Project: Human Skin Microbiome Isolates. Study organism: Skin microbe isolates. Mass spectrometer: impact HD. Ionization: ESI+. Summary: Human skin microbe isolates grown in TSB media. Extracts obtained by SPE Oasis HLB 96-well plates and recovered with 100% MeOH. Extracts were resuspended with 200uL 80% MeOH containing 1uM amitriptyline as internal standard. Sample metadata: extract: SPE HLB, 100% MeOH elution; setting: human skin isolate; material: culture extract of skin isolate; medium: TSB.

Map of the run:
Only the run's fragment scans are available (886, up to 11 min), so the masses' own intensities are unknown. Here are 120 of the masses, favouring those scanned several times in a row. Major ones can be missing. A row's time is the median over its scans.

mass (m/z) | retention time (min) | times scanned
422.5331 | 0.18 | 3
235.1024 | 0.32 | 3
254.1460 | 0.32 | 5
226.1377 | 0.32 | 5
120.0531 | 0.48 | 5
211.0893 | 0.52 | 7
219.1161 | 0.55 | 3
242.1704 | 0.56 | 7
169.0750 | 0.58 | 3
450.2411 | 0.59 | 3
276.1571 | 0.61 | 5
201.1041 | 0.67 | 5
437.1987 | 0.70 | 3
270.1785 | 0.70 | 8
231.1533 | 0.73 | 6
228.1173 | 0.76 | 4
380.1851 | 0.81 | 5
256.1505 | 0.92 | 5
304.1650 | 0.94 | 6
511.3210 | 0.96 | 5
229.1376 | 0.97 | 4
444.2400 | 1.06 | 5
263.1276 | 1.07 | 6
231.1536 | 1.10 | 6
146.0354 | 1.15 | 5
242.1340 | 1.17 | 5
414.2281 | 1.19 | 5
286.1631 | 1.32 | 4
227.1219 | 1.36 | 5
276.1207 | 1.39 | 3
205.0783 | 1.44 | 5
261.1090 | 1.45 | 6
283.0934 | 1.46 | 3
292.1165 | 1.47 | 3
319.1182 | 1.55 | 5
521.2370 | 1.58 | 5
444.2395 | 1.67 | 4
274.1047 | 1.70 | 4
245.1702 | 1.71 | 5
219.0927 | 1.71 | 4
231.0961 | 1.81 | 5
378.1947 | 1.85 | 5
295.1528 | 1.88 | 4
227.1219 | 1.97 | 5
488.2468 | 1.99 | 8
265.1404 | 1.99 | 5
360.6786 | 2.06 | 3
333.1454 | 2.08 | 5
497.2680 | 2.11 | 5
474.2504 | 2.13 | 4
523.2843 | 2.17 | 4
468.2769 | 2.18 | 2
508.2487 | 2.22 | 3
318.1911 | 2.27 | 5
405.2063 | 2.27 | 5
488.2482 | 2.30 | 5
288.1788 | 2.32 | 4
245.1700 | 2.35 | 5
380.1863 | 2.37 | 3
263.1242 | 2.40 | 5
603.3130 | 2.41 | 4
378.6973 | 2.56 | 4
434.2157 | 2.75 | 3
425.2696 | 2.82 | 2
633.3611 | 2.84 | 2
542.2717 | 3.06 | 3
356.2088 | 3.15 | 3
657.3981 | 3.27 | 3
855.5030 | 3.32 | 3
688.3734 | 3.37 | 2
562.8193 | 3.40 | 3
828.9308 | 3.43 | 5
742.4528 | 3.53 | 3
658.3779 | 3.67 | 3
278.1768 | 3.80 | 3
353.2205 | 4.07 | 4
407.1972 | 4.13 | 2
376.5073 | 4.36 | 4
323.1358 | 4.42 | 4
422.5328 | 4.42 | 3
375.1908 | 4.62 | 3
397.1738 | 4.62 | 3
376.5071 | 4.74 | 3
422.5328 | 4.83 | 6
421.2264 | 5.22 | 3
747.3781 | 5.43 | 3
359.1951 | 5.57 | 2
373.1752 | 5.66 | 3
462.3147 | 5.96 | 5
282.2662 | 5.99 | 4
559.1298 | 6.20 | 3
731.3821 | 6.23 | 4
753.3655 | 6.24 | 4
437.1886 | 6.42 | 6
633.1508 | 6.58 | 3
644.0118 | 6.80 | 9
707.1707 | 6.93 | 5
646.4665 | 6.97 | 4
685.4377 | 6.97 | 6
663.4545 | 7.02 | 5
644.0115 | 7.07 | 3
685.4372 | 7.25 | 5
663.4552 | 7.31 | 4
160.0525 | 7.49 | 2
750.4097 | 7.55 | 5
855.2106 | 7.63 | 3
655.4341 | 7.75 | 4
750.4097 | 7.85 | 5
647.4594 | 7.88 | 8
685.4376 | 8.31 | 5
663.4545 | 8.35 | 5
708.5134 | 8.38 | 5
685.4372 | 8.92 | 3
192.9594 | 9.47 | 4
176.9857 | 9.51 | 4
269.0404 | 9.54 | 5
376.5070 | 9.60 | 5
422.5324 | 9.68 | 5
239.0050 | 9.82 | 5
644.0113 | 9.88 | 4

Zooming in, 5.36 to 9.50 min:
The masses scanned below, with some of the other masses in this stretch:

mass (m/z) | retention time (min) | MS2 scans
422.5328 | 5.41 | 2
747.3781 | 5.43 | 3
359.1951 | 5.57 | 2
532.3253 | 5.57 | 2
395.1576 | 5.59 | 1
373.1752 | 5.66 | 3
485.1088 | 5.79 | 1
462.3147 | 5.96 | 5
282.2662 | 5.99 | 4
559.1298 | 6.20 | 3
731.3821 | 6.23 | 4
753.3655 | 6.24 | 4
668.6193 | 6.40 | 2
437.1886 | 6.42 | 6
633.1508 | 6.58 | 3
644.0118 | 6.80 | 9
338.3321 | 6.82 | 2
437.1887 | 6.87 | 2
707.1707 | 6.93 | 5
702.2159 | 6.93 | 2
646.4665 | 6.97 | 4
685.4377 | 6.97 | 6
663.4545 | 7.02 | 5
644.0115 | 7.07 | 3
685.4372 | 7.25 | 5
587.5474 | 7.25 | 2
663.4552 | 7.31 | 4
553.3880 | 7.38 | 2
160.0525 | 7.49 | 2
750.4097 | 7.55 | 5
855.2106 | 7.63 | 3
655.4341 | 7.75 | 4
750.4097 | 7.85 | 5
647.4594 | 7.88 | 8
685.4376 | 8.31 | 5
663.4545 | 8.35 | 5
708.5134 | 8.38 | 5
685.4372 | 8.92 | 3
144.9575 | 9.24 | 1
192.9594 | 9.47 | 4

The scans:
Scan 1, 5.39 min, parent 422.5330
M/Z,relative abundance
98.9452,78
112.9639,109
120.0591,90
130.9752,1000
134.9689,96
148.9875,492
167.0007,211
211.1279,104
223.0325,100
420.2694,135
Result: Reads as inorganic or metal-containing ion. Confidence 0.80.

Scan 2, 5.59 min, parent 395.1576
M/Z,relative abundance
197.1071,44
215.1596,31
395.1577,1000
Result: Best ion formula, uncertain: C20H24N2NaO5+. This scan alone may not settle the call. Confidence 0.59.

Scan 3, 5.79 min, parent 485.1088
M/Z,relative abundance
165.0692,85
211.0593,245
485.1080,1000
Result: Reads as siloxane background ion. This scan alone may not settle the call. Confidence 0.93.

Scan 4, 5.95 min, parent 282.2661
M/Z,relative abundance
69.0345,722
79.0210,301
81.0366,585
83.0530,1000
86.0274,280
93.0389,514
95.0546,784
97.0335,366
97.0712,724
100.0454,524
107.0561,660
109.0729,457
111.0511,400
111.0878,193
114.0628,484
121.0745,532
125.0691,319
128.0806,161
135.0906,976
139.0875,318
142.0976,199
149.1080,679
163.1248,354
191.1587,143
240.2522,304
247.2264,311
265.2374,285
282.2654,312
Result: Unknown.

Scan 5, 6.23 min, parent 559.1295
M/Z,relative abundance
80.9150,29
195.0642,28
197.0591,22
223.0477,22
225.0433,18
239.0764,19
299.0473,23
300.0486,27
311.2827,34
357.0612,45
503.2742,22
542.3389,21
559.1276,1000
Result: Best ion formula, uncertain: C26H25ClN6NaO3S+. This scan alone may not settle the call. Confidence 0.69.
Ranked candidates for C26H25ClN6O3S [M+Na]+:
  0.08 N#CCCN(C1CCCC1)S(=O)(=O)c1ccc(Nc2ncc3c(n2)-c2ccc(Cl)cc2NC(=O)C3)cc1
  0.03 [C-]#[N+]CCN(C1CCCC1)S(=O)(=O)c1ccc(Nc2ncc3c(n2)-c2ccc(Cl)cc2NC(=O)C3)cc1
  0.89 not listed

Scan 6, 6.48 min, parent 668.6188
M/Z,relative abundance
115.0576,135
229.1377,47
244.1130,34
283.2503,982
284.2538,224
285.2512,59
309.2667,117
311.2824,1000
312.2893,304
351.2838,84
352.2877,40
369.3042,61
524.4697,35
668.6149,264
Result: Best ion formula, uncertain: C41H82NO5+. This scan alone may not settle the call. Confidence 0.75.

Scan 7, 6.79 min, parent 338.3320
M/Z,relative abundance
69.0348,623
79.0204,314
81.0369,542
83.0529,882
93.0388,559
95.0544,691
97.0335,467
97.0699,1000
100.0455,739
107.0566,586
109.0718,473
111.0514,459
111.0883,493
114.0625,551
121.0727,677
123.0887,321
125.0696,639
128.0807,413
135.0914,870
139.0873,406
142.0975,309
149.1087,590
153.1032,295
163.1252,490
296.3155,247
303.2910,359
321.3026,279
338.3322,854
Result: Small ions: 135.0914 C8H11N2+.

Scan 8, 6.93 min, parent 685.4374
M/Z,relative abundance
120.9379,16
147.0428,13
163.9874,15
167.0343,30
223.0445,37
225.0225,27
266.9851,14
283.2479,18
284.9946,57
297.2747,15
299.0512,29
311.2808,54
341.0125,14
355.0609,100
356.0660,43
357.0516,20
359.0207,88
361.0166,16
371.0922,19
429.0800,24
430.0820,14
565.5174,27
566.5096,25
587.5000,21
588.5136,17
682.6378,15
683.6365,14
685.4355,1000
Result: Ion formula C42H63NaO4P+; adduct and structure open. Another ion of the same compound would help confirm this.

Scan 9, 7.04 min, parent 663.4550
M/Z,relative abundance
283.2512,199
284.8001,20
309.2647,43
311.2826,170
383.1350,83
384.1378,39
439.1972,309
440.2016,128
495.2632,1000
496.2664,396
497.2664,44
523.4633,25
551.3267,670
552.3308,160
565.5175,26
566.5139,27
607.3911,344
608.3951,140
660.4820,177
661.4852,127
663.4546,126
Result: Fragments: 607.3911 C38H56O4P+, 551.3267 C34H48O4P+. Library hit: Tris(2,4-di-tert-butylphenyl)phosphate; C42H63O4P; [M+H]+; CC(C)(C)c1ccc(OP(=O)(Oc2ccc(C(C)(C)C)cc2C(C)(C)C)Oc2ccc(C(C)(C)C)cc2C(C)(C)C)c(C(C)(C)C)c1.

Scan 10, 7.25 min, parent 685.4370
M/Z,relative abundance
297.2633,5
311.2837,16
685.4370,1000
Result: Best ion formula, uncertain: C37H67O7P2+. This scan alone may not settle the call.

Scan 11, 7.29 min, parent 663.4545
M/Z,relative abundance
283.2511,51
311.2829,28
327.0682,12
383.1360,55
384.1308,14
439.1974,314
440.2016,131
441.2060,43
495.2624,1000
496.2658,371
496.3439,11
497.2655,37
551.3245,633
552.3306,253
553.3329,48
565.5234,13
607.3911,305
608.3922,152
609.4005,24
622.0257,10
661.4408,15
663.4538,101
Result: Mass differences fit C4H8 to 607.3911. Ion formula C42H64O4P+; adduct and structure open. This scan alone may not settle the call.

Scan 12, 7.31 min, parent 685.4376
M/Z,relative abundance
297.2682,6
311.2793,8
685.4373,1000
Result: Best ion formula, uncertain: C37H67O7P2+. This scan alone may not settle the call.

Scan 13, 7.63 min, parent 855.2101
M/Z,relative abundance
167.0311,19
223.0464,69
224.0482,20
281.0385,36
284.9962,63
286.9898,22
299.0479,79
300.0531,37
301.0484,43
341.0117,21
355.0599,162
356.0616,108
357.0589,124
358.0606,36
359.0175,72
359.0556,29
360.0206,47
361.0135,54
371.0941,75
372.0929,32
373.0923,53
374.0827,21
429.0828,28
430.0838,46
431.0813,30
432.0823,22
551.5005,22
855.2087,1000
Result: Best ion formula, uncertain: C42H40NaO18+. This scan alone may not settle the call. Confidence 0.75.

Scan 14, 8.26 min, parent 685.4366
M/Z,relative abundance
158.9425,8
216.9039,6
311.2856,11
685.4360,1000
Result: Ion formula C42H63NaO4P+; adduct and structure open. Another ion of the same compound would help confirm this.

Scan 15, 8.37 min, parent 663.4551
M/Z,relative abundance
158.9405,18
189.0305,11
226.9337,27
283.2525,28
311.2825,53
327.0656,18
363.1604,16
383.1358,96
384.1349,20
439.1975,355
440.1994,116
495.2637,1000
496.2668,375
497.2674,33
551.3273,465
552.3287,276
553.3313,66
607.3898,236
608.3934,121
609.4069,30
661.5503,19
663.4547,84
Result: Assigned product ions: 607.3898 C38H56O4P+, 551.3273 C34H48O4P+. Putatively Tris(2,4-di-tert-butylphenyl)phosphate (C42H63O4P, [M+H]+): c1c(C(C)(C)C)ccc(OP(=O)(Oc2ccc(C(C)(C)C)cc2C(C)(C)C)Oc2ccc(C(C)(C)C)cc2C(C)(C)C)c1C(C)(C)C. Compound class: Organic acids and derivatives > Organic phosphoric acids and derivatives.

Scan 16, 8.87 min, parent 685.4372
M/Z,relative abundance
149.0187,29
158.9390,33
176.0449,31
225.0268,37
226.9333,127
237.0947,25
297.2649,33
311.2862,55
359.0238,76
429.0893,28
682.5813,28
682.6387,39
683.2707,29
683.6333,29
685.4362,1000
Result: Ion formula C42H63NaO4P+; adduct and structure open. Another ion of the same compound would help confirm this.

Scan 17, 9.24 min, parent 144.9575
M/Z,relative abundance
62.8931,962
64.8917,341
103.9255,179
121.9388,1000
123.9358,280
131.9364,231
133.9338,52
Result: Reads as inorganic or metal-containing ion. Confidence 0.80.

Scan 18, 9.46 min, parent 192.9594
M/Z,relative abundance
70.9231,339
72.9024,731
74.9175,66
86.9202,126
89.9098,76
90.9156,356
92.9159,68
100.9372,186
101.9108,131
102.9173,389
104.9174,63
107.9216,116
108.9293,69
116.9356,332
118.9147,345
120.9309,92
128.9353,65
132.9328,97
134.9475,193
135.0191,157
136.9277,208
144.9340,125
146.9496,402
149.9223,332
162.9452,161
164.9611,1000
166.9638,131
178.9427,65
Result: Reads as inorganic or metal-containing ion. Confidence 0.80.

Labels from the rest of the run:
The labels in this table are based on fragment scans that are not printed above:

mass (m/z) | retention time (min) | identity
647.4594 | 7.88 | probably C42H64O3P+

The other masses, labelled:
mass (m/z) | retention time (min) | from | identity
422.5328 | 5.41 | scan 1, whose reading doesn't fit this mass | unknown
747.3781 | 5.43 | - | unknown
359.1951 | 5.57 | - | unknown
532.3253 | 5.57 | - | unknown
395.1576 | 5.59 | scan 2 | tentatively C20H24N2NaO5+
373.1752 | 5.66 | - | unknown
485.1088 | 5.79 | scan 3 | probably a siloxane background ion
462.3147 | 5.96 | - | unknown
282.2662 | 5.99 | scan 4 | unknown
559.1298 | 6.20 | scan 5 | tentatively C26H25ClN6NaO3S+
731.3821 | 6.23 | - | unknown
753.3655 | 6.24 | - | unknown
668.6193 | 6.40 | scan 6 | tentatively C41H82NO5+
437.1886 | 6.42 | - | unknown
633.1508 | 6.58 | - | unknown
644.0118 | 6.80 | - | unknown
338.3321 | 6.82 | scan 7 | unknown
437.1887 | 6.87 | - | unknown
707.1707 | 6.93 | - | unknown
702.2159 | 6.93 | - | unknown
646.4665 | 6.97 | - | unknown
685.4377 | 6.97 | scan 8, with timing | probably [M+Na]+ of the molecule that gives 663.4545 (putatively Tris(2,4-di-tert-butylphenyl)phosphate), usually a lab contaminant
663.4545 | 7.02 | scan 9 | putatively Tris(2,4-di-tert-butylphenyl)phosphate, C42H63O4P [M+H]+, usually a lab contaminant
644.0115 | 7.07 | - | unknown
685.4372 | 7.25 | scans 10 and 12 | tentatively C37H67O7P2+
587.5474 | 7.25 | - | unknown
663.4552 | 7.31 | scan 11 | probably C42H64O4P+
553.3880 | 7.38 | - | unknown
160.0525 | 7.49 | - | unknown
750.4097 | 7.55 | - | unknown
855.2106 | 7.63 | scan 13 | tentatively C42H40NaO18+
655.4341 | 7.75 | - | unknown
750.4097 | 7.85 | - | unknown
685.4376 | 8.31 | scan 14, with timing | probably [M+Na]+ of the molecule that gives 663.4545 (putatively Tris(2,4-di-tert-butylphenyl)phosphate), usually a lab contaminant
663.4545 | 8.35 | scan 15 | putatively Tris(2,4-di-tert-butylphenyl)phosphate, C42H63O4P [M+H]+, usually a lab contaminant
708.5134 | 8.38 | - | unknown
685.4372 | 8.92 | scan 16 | probably C42H63NaO4P+
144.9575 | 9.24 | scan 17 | probably an inorganic or metal-containing ion
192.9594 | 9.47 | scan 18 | probably an inorganic or metal-containing ion

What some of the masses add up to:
- At 7.02 min, 2 masses probably come from one molecule, putatively Tris(2,4-di-tert-butylphenyl)phosphate (C42H63O4P), usually a lab contaminant: 663.4545 [M+H]+ and 685.4377 [M+Na]+.
- At 8.35 min, 2 masses probably come from one molecule, putatively Tris(2,4-di-tert-butylphenyl)phosphate (C42H63O4P), usually a lab contaminant: 663.4545 [M+H]+ and 685.4376 [M+Na]+.